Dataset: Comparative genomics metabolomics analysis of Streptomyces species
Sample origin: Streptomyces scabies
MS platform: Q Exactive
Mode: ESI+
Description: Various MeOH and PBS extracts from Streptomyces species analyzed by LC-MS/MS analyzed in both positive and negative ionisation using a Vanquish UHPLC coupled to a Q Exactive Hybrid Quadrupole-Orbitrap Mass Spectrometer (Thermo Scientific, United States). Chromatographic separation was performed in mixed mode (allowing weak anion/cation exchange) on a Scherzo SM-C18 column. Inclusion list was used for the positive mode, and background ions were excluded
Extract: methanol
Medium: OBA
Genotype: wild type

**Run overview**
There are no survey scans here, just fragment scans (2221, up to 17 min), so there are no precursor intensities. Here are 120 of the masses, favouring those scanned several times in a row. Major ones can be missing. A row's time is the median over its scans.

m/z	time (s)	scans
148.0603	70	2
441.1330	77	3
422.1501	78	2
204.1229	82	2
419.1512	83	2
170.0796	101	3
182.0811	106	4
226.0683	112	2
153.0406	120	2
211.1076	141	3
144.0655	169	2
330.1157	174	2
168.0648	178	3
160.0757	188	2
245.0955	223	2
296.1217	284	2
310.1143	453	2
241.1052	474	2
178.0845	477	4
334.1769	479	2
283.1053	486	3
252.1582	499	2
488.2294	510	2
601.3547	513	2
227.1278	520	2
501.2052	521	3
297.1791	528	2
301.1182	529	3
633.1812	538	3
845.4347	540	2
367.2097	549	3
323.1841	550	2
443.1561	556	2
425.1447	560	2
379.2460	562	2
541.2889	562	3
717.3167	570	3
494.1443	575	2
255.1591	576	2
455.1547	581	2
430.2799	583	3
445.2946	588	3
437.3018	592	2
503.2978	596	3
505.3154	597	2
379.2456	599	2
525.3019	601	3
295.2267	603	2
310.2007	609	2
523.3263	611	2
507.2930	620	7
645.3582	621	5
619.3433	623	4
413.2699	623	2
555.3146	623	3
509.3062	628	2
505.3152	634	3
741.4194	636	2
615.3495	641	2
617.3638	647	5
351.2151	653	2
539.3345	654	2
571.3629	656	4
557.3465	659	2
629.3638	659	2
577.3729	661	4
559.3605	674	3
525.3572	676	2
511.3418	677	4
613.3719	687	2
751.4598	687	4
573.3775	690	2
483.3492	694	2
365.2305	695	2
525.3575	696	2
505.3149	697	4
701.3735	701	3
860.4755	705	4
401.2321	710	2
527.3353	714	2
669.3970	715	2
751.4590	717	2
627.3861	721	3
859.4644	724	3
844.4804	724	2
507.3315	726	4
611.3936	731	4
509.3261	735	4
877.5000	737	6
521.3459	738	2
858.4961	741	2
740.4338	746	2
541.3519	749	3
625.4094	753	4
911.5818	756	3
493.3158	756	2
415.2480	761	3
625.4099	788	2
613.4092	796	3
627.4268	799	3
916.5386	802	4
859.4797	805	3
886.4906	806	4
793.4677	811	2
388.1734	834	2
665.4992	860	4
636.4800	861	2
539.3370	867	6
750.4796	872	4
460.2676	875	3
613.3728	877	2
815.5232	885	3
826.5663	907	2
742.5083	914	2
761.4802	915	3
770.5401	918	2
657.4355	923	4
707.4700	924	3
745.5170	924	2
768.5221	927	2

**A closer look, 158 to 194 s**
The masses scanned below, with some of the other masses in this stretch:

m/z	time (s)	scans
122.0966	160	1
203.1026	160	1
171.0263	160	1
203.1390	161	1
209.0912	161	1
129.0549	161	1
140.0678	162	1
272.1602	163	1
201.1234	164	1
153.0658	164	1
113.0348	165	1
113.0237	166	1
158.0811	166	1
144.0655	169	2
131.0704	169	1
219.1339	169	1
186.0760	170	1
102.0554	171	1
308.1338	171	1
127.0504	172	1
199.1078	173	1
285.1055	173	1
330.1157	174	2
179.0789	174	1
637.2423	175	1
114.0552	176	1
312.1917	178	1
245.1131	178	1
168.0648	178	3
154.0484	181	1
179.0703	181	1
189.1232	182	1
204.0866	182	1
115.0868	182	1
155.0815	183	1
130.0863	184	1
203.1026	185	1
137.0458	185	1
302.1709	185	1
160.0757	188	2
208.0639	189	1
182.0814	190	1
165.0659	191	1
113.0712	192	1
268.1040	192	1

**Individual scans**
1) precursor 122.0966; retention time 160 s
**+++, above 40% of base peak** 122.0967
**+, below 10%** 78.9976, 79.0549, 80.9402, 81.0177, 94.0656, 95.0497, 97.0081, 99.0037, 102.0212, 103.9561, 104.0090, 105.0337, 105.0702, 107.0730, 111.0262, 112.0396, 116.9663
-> Mass differences fit NH3 to 105.0702, C2H4 to 94.0656. Tentative composition C8H12N+. This scan alone may not settle the call.

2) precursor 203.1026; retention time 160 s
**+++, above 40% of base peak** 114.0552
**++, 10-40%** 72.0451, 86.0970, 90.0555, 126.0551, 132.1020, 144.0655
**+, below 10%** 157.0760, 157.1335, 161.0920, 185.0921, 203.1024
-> Assigned ions: 132.1020 C6H14NO2+, 114.0552 C5H8NO2+, 86.0970 C5H12N+, 72.0451 C3H6NO+. Ion C8H15N2O4+, likely [M+H]+ of C8H14N2O4; structure open. Class: Carboxylic acids and derivatives.
Ranked candidates for C8H14N2O4 [M+H]+:
- 3-(3-acetamidopropanoylamino)propanoic acid, CC(=O)NCCC(=O)NCCC(=O)O (8%)
- 2-[[(2S)-2-acetamidopropanoyl]amino]propanoic acid, CC(=O)NC(C)C(=O)NC(C)C(=O)O (5%)
- 2-(3-acetamidopropanoylamino)propanoic acid, CC(=O)NCCC(=O)NC(C)C(=O)O (in silico) (4%)
- other (83%)

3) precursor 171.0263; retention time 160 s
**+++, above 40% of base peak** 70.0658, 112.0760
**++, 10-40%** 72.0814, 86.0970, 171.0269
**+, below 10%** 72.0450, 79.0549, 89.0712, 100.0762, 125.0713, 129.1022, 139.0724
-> Unassigned.

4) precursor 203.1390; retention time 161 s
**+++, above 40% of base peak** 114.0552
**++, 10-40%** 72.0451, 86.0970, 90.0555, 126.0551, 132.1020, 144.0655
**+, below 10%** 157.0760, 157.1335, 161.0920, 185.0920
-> Ion C9H19N2O3+, likely [M+H]+ of C9H18N2O3; structure open.

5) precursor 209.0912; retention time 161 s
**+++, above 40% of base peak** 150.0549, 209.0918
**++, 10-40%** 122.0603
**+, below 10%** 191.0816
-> Fragment formulas: 191.0816 C10H11N2O2+, 150.0549 C8H8NO2+, 122.0603 C7H8NO+. Ion C10H13N2O3+, likely [M+H]+ of C10H12N2O3; structure open.

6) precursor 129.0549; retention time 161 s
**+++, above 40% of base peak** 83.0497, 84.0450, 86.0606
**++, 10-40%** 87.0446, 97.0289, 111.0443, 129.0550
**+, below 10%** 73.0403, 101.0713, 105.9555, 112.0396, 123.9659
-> Mass differences fit H2O to 111.0443, CH4O to 97.0289, C2H2O to 87.0446, CH2O2 to 83.0497. Tentative composition C6H9O3+. The call may need more than this one scan.

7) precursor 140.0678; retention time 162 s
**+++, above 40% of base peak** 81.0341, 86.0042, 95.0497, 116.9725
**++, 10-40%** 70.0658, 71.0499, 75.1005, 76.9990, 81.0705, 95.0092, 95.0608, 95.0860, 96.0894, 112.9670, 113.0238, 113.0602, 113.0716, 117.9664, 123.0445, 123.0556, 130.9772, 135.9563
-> Mass differences fit C2H7N to 95.0092. By mass alone: 95.0860 C7H11+, 95.0608 C5H7N2+, 81.0705 C6H9+.

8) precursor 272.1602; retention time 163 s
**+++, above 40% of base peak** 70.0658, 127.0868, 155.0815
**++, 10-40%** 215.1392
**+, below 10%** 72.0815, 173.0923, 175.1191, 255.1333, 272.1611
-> Assigned product ions: 215.1392 C10H19N2O3+, 155.0815 C7H11N2O2+, 127.0868 C6H11N2O+, 70.0658 C4H8N+. [M+H]+ of C12H21N3O4; a weak lead is Gly-Pro-Val, CC(C)C(NC(=O)C1CCCN1C(=O)CN)C(=O)O or something close to it. Class: Polypeptides.

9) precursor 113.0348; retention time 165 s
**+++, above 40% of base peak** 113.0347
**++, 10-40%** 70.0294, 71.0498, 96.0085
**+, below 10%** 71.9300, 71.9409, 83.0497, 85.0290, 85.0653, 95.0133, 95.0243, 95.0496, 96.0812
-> Peaks explained: 96.0085 C4H2NO2+, 95.0243 C4H3N2O+, 70.0294 C3H4NO+. Ion C4H5N2O2+, likely [M+H]+ of C4H4N2O2; structure open.
Ranked candidates for C4H4N2O2 [M+H]+:
- Uracil, O=c1cc[nH]c(=O)[nH]1 (14%)
- other (86%)

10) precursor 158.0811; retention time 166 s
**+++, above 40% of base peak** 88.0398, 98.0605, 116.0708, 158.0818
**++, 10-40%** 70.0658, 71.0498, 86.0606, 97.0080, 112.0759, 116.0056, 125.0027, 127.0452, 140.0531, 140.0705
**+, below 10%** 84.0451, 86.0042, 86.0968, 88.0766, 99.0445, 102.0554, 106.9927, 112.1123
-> Fragments: 140.0705 C7H10NO2+, 116.0708 C5H10NO2+, 98.0605 C5H8NO+, 88.0398 C3H6NO2+, 86.0606 C4H8NO+, 71.0498 C4H7O+. Composition C7H12NO3+; not identified further.

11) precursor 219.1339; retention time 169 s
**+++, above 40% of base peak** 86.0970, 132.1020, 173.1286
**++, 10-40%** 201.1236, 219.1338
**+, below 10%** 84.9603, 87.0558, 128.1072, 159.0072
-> Fragments: 201.1236 C9H17N2O3+, 173.1286 C8H17N2O2+, 132.1020 C6H14NO2+, 128.1072 C7H14NO+, 87.0558 C3H7N2O+, 86.0970 C5H12N+. Ion C9H19N2O4+, likely [M+H]+ of C9H18N2O4; structure open. Class: Carboxylic acids and derivatives.

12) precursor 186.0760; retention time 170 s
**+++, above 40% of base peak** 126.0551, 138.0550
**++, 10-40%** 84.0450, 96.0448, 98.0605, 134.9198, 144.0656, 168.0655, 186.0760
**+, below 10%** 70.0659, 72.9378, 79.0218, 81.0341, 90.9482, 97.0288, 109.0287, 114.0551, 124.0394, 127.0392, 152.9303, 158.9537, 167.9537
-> Fragments: 144.0656 C6H10NO3+, 138.0550 C7H8NO2+, 126.0551 C6H8NO2+, 96.0448 C5H6NO+. Composition C8H12NO4+; not identified further.

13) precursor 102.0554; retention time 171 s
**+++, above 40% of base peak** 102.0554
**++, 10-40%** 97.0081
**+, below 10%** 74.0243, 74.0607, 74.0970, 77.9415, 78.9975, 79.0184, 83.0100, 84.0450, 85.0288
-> Mass differences fit NH3 to 85.0288, H2O to 84.0450, CO to 74.0607, C2H4 to 74.0243. Fragments: 84.0450 C4H6NO+, 74.0607 C3H8NO+. Tentative composition C4H8NO2+.

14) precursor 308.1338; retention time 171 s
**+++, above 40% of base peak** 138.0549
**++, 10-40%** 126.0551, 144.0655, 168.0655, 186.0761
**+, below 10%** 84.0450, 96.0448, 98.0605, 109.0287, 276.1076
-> Fragment formulas: 276.1076 C11H18NO7+, 186.0761 C8H12NO4+, 168.0655 C8H10NO3+, 144.0655 C6H10NO3+, 138.0549 C7H8NO2+, 126.0551 C6H8NO2+. Ion C12H22NO8+, likely [M+H]+ of C12H21NO8; structure open. Class: Organooxygen compounds.
Ranked candidates for C12H21NO8 [M+H]+:
- COC1OC(CO)C(O)C(OC(C)C(=O)O)C1NC(C)=O (47%)
- other (53%)

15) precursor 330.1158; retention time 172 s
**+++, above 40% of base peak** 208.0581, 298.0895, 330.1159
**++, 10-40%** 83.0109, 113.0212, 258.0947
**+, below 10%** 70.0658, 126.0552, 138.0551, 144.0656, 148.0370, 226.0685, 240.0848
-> Appears at about the same time as scan 14, and together they fit one molecule, C12H21NO8, as [M+H]+ there and [M+Na]+ here. That would make the ion C12H21NNaO8+.
Ranked candidates for C12H21NO8 [M+Na]+:
- COC1OC(CO)C(O)C(OC(C)C(=O)O)C1NC(C)=O (49%)
- other (51%)

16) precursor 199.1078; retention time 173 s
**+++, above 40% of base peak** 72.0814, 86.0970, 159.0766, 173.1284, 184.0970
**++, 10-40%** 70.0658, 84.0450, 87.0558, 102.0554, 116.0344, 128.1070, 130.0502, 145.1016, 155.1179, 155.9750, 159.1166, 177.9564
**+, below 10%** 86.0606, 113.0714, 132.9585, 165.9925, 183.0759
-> Fragments: 159.0766 C6H11N2O3+, 86.0970 C5H12N+, 84.0450 C4H6NO+, 72.0814 C4H10N+. Composition C9H15N2O3+; not identified further.

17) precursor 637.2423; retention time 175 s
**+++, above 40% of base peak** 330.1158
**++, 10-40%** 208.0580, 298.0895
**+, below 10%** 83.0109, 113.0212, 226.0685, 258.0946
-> Elutes with scan 14, and the two masses fit one molecule, C12H21NO8, as [M+H]+ there and [2M+Na]+ here. The ion is then C24H42N2NaO16+.

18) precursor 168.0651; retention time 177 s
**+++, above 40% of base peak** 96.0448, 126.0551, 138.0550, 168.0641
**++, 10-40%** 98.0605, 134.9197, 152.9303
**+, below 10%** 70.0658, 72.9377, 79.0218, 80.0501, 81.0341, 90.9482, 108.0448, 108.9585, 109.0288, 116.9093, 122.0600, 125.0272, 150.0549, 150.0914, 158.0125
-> Assigned product ions: 150.0549 C8H8NO2+, 138.0550 C7H8NO2+, 126.0551 C6H8NO2+, 98.0605 C5H8NO+, 96.0448 C5H6NO+, 80.0501 C5H6N+. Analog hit: N-acetylglucosamine | CC(=O)NC1C(O)OC(CO)C(O)C1O | [M+H-2H2O]+ | delta -18.0106 | -H2O. That gives C8H10NO3+. Treat the relationship as a lead only.

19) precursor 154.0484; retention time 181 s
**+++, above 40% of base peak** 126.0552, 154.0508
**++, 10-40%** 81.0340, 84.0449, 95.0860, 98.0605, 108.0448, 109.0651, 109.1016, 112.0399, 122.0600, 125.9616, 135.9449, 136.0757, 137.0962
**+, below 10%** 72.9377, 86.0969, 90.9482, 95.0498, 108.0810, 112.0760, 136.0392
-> Mass differences fit H2O to 136.0392. Assigned ions: 126.0552 C6H8NO2+, 112.0399 C5H6NO2+, 108.0448 C6H6NO+, 98.0605 C5H8NO+, 84.0449 C4H6NO+, 81.0340 C5H5O+. Ion C7H8NO3+, likely [M+H]+ of C7H7NO3; structure open.

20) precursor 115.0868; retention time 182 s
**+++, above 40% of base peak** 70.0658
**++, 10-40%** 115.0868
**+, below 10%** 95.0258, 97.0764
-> Assigned product ions: 97.0764 C5H9N2+, 70.0658 C4H8N+. Composition C5H11N2O+; not identified further. Class: Carboxylic acids and derivatives.
Ranked candidates:
- 3-aminopiperidin-2-one, NC1CCCNC1=O as [M+H]+ (9%)
- Ornithine, NCCCC(N)C(=O)O as [M+H-H2O]+ (9%)
- other (82%)

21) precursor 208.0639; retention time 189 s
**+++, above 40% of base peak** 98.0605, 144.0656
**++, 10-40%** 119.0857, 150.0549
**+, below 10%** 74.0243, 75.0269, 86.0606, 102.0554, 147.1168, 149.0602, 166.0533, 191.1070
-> Fragments: 144.0656 C6H10NO3+, 98.0605 C5H8NO+, 74.0243 C2H4NO2+. Ion C7H14NO4S+, likely [M+H]+ of C7H13NO4S; structure open. Class: Carboxylic acids and derivatives.
Ranked candidates for C7H13NO4S [M+H]+:
- N-Acetylmethionine sulfoxide, CC(=O)NC(CCS(C)=O)C(=O)O (33%)
- other (67%)

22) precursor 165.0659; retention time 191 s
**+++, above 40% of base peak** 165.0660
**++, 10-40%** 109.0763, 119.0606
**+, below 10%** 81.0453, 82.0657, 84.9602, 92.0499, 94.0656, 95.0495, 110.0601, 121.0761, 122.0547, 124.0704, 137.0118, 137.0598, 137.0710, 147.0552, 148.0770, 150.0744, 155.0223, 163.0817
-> Assigned product ions: 119.0606 C7H7N2+, 109.0763 C6H9N2+. Composition C8H9N2O2+; not identified further.

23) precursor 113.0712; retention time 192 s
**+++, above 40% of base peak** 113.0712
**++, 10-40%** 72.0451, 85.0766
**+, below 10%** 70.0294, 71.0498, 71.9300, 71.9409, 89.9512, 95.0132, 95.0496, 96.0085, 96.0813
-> Mass differences fit CO to 85.0766. Tentative composition C5H9N2O+.

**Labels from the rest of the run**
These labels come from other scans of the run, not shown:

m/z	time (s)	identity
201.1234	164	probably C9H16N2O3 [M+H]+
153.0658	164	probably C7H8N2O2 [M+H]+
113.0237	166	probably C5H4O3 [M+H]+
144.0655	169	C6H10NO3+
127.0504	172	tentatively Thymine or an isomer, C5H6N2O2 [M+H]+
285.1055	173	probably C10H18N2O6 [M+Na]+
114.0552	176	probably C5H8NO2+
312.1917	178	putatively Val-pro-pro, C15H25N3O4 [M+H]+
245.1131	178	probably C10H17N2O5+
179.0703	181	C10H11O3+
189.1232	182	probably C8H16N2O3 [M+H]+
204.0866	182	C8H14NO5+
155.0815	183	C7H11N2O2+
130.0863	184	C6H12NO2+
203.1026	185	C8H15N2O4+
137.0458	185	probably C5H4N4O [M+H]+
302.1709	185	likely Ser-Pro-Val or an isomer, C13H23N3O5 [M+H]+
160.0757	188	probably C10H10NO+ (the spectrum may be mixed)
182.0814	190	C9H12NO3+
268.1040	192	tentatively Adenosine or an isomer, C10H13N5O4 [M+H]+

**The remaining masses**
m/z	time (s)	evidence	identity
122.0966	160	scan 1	tentatively C8H12N+
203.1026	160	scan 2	probably C8H14N2O4 [M+H]+
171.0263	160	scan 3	not assigned
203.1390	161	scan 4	probably C9H18N2O3 [M+H]+
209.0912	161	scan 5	probably C10H12N2O3 [M+H]+
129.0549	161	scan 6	tentatively C6H9O3+
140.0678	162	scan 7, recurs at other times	not assigned (perhaps background, or a peak's tail)
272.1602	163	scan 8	tentatively Gly-Pro-Val or an isomer, C12H21N3O4 [M+H]+
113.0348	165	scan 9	probably C4H4N2O2 [M+H]+
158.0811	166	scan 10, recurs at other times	C7H12NO3+ (perhaps background, or a peak's tail)
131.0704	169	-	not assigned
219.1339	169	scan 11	probably C9H18N2O4 [M+H]+
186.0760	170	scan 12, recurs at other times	C8H12NO4+ (perhaps background, or a peak's tail)
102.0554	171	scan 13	tentatively C4H8NO2+
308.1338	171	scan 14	probably C12H21NO8 [M+H]+
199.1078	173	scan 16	C9H15N2O3+
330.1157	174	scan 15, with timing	probably [M+Na]+ of the molecule that gives 308.1338 (C12H21NO8)
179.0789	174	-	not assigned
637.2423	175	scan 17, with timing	probably [2M+Na]+ of the molecule that gives 308.1338 (C12H21NO8)
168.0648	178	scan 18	C8H10NO3+
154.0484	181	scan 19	probably C7H7NO3 [M+H]+
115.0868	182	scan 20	C5H11N2O+
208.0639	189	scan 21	probably C7H13NO4S [M+H]+
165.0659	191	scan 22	C8H9N2O2+
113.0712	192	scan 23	tentatively C5H9N2O+

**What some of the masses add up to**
- At 171 s, 3 masses probably come from one molecule, C12H21NO8: 308.1338 [M+H]+, 330.1157 [M+Na]+ and 637.2423 [2M+Na]+.